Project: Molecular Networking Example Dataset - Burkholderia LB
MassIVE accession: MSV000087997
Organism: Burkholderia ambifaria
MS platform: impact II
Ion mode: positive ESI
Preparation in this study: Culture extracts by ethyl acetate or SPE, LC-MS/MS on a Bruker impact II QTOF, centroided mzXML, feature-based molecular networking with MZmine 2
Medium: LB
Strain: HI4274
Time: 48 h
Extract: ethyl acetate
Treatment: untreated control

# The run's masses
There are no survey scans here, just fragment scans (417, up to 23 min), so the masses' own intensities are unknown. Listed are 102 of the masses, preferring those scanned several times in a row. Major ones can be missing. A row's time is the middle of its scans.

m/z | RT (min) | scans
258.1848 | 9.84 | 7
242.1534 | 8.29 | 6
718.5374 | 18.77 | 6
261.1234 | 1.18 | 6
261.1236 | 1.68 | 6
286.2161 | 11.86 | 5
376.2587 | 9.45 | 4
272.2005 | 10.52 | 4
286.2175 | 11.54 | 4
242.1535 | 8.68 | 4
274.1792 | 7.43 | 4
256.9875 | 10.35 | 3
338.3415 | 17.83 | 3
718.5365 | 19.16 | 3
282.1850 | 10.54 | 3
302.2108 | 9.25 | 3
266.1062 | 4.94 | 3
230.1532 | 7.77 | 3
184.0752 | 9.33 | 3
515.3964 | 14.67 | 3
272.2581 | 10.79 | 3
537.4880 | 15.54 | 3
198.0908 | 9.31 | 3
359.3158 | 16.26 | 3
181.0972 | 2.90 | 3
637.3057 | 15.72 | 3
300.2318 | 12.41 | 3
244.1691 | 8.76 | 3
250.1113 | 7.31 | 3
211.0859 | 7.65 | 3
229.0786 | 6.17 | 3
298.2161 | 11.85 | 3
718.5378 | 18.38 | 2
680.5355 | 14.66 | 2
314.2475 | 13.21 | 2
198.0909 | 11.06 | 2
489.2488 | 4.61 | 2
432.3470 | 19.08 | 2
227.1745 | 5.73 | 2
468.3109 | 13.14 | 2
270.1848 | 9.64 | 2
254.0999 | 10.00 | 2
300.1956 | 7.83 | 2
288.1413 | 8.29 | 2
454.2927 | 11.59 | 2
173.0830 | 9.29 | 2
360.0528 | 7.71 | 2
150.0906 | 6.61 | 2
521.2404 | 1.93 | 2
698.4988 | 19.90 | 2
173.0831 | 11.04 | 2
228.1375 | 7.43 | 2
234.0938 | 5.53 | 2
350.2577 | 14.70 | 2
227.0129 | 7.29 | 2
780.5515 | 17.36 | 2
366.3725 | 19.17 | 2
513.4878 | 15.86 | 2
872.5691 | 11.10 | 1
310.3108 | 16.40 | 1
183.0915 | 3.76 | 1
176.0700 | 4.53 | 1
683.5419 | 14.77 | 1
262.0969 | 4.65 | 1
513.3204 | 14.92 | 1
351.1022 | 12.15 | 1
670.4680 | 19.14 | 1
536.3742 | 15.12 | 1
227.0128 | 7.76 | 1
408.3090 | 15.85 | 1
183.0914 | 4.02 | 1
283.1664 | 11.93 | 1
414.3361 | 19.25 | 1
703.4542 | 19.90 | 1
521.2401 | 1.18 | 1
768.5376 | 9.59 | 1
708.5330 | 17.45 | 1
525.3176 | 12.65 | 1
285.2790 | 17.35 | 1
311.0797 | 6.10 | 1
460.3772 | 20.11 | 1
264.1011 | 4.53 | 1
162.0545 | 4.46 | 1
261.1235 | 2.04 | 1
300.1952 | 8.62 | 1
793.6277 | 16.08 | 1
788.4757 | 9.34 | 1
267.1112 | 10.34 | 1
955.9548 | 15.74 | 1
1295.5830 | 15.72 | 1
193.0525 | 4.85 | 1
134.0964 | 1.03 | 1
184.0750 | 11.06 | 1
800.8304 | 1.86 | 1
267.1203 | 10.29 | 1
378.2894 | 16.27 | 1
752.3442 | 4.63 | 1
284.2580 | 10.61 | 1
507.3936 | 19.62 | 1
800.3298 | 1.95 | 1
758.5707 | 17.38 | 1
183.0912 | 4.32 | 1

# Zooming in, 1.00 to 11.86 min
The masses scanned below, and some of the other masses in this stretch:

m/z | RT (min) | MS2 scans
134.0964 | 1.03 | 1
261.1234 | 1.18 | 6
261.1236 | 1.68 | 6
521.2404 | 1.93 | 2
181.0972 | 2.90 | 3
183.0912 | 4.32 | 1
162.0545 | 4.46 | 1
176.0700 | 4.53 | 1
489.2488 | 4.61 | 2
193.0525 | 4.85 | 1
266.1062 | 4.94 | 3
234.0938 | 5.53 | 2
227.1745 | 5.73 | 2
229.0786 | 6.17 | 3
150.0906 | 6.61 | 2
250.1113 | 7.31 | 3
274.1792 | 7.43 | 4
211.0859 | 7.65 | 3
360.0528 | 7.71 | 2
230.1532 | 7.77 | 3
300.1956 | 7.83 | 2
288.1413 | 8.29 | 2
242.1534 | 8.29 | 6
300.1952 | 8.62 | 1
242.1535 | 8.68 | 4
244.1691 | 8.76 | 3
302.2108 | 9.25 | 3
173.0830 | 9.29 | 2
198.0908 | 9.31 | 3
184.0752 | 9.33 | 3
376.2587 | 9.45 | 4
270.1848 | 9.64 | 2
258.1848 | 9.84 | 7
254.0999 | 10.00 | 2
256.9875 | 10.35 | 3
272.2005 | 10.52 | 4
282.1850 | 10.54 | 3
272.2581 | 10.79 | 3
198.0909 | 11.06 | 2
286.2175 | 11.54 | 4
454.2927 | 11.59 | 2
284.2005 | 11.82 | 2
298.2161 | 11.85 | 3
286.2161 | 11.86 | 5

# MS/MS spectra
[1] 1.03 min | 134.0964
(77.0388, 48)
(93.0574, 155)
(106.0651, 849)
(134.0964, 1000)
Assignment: Ion C9H12N+, likely [M+H]+ of C9H11N; structure open.
Peaks: 77.0388: C6H5+ (C3H7N lost) | 93.0574: C6H7N+• | 106.0651: C7H8N+ (C2H4 lost) | 134.0964: precursor

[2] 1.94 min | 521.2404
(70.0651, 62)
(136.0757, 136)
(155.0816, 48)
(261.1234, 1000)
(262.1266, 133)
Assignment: Ion formula C28H33N4O6+; adduct and structure open. Class: Carboxylic acids and derivatives.
Peaks: 70.0651: C4H8N+ | 136.0757: C8H10NO+ | 155.0816: C7H11N2O2+ | 261.1234: C14H17N2O3+

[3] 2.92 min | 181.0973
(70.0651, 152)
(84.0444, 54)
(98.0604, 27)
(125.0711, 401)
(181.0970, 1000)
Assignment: Ion formula C9H13N2O2+; adduct and structure open.
Peaks: 70.0651: C4H8N+ (C5H5NO2 lost) | 84.0444: C4H6NO+ (C5H7NO lost) | 98.0604: C5H8NO+ (C4H5NO lost) | 125.0711: C6H9N2O+ (C3H4O lost) | 181.0970: precursor

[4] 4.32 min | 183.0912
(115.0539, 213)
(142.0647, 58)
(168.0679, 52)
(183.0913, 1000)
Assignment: [M+H]+ of C12H10N2: Harman, Cc1nccc2c1[nH]c1ccccc12. Class: Harmala alkaloids.
Peaks: 115.0539: C9H7+ (C3H4N2 lost) | 142.0647: C10H8N+ (C2H3N lost) | 168.0679: C11H8N2+• | 183.0913: precursor
Ranked candidates for C12H10N2 [M+H]+: Harman, Cc1nccc2c1[nH]c1ccccc12 (0.92) | none of these (0.08)

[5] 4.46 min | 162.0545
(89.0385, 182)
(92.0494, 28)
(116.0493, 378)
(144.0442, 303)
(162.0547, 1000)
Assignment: Ion C9H8NO2+, likely [M+H]+ of C9H7NO2; structure open. Class: Quinolines and derivatives.
Peaks: 89.0385: C7H5+ (C2H3NO2 lost) | 92.0494: C6H6N+ (C3H2O2 lost) | 116.0493: C8H6N+ (CH2O2 lost) | 144.0442: C9H6NO+ (H2O lost) | 162.0547: precursor

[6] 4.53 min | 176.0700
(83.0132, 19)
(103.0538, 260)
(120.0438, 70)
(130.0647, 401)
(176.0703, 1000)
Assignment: Ion C10H10NO2+, likely [M+H]+ of C10H9NO2; structure open.
Peaks: 83.0132: C4H3O2+ (C6H7N lost) | 103.0538: C8H7+ (C2H3NO2 lost) | 120.0438: C7H6NO+ (C3H4O lost) | 130.0647: C9H8N+ (CH2O2 lost) | 176.0703: precursor
Ranked candidates for C10H9NO2 [M+H]+: Indole-3-acetic acid, O=C(O)Cc1c[nH]c2ccccc12 (0.32) | none of these (0.68)

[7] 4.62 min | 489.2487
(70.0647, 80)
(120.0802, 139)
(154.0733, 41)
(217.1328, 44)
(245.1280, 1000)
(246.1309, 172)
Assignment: Ion formula C28H33N4O4+; adduct and structure open. Class: Carboxylic acids and derivatives.
Peaks: 70.0647: C4H8N+ | 120.0802: C8H10N+ | 217.1328: C13H17N2O+ | 245.1280: C14H17N2O2+

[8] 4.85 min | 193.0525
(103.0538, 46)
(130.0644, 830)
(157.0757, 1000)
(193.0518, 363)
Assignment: Ion C10H10ClN2+, likely [M+H]+ of C10H9ClN2; structure open.
Peaks: 103.0538: C8H7+ (C2H3ClN2 lost) | 130.0644: C9H8N+ (CH2ClN lost) | 157.0757: C10H9N2+ (HCl lost) | 193.0518: precursor

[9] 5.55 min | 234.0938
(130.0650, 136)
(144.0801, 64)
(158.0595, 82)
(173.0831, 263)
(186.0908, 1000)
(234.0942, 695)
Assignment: Ion C13H16NOS+, likely [M+H]+ of C13H15NOS; structure open. Class: Quinolines and derivatives.
Peaks: 130.0650: C9H8N+ (C4H8OS lost) | 144.0801: C10H10N+ (C3H6OS lost) | 158.0595: C10H8NO+ (C3H8S lost) | 173.0831: C11H11NO+• | 186.0908: C12H12NO+ (CH4S lost) | 234.0942: precursor
Ranked candidates for C13H15NOS [M+H]+: CSCCc1cc(=O)c2ccccc2n1C (in silico) (0.08) | CSCCc1nc2ccccc2c(O)c1C (in silico) (0.04) | none of these (0.88)

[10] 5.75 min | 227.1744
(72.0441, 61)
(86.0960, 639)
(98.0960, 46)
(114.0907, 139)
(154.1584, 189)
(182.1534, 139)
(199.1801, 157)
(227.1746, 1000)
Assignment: Ion formula C12H23N2O2+; adduct and structure open. Class: Carboxylic acids and derivatives.
Peaks: 72.0441: C3H6NO+ (C9H17NO lost) | 86.0960: C5H12N+ (C7H11NO2 lost) | 98.0960: C6H12N+ (C6H11NO2 lost) | 114.0907: C6H12NO+ (C6H11NO lost) | 154.1584: C10H20N+ (C2H3NO2 lost) | 182.1534: C11H20NO+ (CH3NO lost) | 199.1801: C11H23N2O+ (CO lost) | 227.1746: precursor

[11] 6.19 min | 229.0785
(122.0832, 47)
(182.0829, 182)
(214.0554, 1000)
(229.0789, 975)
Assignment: Ion C13H13N2S+, likely [M+H]+ of C13H12N2S; structure open.
Peaks: 182.0829: C12H10N2+• | 214.0554: C12H10N2S+• | 229.0789: precursor
Ranked candidates for C13H12N2S [M+H]+: 1-methyl-4-methylthio-beta-carboline, CSc1cnc(C)c2[nH]c3ccccc3c12 (0.41) | CSc1ccc2c(c1)[nH]c1c(C)nccc12 (in silico) (0.03) | CSc1cc2c([nH]c3ccccc32)c(C)n1 (in silico) (0.03) | none of these (0.53)

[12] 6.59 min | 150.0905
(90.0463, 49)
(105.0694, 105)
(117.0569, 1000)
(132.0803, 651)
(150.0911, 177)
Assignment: Ion C9H12NO+, likely [M+H]+ of C9H11NO; structure open.
Peaks: 105.0694: C8H9+ (CH3NO lost) | 117.0569: C8H7N+• | 132.0803: C9H10N+ (H2O lost) | 150.0911: precursor
Ranked candidates for C9H11NO [M+H]+: Cathinone, CC(N)C(=O)c1ccccc1 (0.36) | 2-amino-1-(4-methylphenyl)ethanone, Cc1ccc(C(=O)CN)cc1 (0.05) | 2-(methylamino)-1-phenylethanone, CNCC(=O)c1ccccc1 (0.04) | none of these (0.55)

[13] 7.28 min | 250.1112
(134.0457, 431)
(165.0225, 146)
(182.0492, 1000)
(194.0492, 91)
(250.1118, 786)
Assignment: Ion C11H16N5S+, likely [M+H]+ of C11H15N5S; structure open. Class: Imidazopyrimidines.
Peaks: 134.0457: C5H4N5+ (C6H12S lost) | 165.0225: C6H5N4S+ (C5H11N lost) | 182.0492: C6H8N5S+ (C5H8 lost) | 194.0492: C7H8N5S+ (C4H8 lost) | 250.1118: precursor
Ranked candidates for C11H15N5S [M+H]+: N-(3-methylbut-2-enyl)-2-methylsulfanyl-7H-purin-6-amine, CSc1nc(NCC=C(C)C)c2[nH]cnc2n1 (0.34) | none of these (0.66)

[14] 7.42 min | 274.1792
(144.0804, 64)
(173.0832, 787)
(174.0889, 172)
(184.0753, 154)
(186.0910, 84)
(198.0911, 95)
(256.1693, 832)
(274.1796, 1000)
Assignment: Ion C17H24NO2+, likely [M+H]+ of C17H23NO2; structure open. Class: Quinolines and derivatives.
Peaks: 144.0804: C10H10N+ (C7H14O2 lost) | 173.0832: C11H11NO+• | 186.0910: C12H12NO+ (C5H12O lost) | 256.1693: C17H22NO+ (H2O lost) | 274.1796: precursor
Ranked candidates for C17H23NO2 [M+H]+: Cc1c(CCCCCCCO)[nH]c2ccccc2c1=O (in silico) (0.10) | Cc1c(CCCCCC(C)O)[nH]c2ccccc2c1=O (in silico) (0.03) | none of these (0.87)

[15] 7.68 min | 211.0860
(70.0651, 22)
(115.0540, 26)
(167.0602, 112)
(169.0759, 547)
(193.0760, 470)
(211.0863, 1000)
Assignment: [M+H]+ of C13H10N2O: 1-acetyl beta carboline, CC(=O)c1nccc2c1[nH]c1ccccc12. Class: Harmala alkaloids.
Peaks: 115.0540: C9H7+ (C4H4N2O lost) | 167.0602: C11H7N2+ (C2H4O lost) | 169.0759: C11H9N2+ (C2H2O lost) | 193.0760: C13H9N2+ (H2O lost) | 211.0863: precursor
Ranked candidates for C13H10N2O [M+H]+: 1-acetyl beta carboline, CC(=O)c1nccc2c1[nH]c1ccccc12 (0.93) | none of these (0.07)

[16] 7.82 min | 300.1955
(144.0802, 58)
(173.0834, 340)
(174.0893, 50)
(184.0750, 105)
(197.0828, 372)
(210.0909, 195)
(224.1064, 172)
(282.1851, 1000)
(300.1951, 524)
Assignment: Ion C19H26NO2+, likely [M+H]+ of C19H25NO2; structure open. Class: Quinolines and derivatives.
Peaks: 144.0802: C10H10N+ (C9H16O2 lost) | 173.0834: C11H11NO+• | 184.0750: C12H10NO+ (C7H16O lost) | 197.0828: C13H11NO+• | 282.1851: C19H24NO+ (H2O lost) | 300.1951: precursor
Ranked candidates for C19H25NO2 [M+H]+: 2-[(E)-1-hydroxynon-2-enyl]-3-methyl-1H-quinolin-4-one, CCCCCCC=CC(O)c1[nH]c2ccccc2c(=O)c1C (0.06) | CCCCCC(O)C=CCc1[nH]c2ccccc2c(=O)c1C (in silico) (0.06) | none of these (0.88)

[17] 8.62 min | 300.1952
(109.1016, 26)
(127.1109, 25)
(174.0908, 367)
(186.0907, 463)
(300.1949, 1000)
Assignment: Ion C19H26NO2+, likely [M+H]+ of C19H25NO2; structure open. Class: Quinolines and derivatives.
Peaks: 109.1016: C8H13+ (C11H13NO2 lost) | 127.1109: C8H15O+ (C11H11NO lost) | 174.0908: C11H12NO+ (C8H14O lost) | 186.0907: C12H12NO+ (C7H14O lost) | 300.1949: precursor
Ranked candidates for C19H25NO2 [M+H]+: 1-hydroxy-3-methyl-2-[(E)-non-2-enyl]quinolin-4-one, CCCCCCC=CCc1c(C)c(=O)c2ccccc2n1O (0.16) | 1-methyl-2-(8-oxononyl)quinolin-4-one, CC(=O)CCCCCCCc1cc(=O)c2ccccc2n1C (0.03) | CCCCCCC1OC1Cc1[nH]c2ccccc2c(=O)c1C (in silico) (0.03) | none of these (0.78)

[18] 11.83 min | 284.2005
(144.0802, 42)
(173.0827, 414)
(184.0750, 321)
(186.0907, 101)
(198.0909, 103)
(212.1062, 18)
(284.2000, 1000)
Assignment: Formula only (level 4): C19H25NO, [M+H]+.
Peaks: 144.0802: C10H10N+ (C9H16O lost) | 173.0827: C11H11NO+• | 184.0750: C12H10NO+ (C7H16 lost) | 186.0907: C12H12NO+ (C7H14 lost) | 198.0909: C13H12NO+ (C6H14 lost) | 212.1062: C14H14NO+ (C5H12 lost) | 284.2000: precursor

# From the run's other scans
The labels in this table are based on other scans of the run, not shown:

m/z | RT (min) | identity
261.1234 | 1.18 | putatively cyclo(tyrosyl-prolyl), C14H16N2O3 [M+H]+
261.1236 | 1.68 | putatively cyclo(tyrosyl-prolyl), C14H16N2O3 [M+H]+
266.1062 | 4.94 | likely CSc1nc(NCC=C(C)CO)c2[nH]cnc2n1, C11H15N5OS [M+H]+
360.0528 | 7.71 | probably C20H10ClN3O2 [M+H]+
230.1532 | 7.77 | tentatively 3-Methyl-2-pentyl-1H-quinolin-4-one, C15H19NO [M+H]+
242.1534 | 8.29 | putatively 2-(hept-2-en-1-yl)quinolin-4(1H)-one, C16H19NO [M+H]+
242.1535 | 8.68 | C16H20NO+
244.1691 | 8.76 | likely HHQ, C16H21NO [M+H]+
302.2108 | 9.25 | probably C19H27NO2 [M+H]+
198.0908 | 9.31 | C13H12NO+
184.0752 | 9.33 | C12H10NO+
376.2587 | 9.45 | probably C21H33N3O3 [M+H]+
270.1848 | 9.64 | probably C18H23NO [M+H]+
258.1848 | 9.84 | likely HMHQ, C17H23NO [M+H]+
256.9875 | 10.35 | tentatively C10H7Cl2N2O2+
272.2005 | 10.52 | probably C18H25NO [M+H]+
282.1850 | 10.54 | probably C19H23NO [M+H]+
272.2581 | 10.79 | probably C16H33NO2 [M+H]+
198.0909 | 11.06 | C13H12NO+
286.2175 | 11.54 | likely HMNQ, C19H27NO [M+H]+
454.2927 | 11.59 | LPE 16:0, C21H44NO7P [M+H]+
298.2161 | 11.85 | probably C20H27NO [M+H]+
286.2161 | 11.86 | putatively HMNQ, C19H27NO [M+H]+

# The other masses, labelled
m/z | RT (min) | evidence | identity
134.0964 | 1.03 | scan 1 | probably C9H11N [M+H]+
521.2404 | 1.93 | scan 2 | C28H33N4O6+
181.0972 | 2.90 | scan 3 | C9H13N2O2+
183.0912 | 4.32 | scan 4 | Harman, C12H10N2 [M+H]+
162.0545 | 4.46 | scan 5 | probably C9H7NO2 [M+H]+
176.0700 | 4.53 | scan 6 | probably C10H9NO2 [M+H]+
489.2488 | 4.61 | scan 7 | C28H33N4O4+
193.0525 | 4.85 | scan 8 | probably C10H9ClN2 [M+H]+
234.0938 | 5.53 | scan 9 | probably C13H15NOS [M+H]+
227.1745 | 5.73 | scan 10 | C12H23N2O2+
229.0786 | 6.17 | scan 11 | probably C13H12N2S [M+H]+
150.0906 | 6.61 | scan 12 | probably C9H11NO [M+H]+
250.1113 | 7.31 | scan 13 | probably C11H15N5S [M+H]+
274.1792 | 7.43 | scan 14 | probably C17H23NO2 [M+H]+
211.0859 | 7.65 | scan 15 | 1-acetyl beta carboline, C13H10N2O [M+H]+
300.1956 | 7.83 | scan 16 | probably C19H25NO2 [M+H]+
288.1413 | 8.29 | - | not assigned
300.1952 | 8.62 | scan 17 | probably C19H25NO2 [M+H]+
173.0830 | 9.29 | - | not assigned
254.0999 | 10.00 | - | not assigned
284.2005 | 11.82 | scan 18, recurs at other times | probably C19H25NO [M+H]+ (perhaps background, or a peak's tail)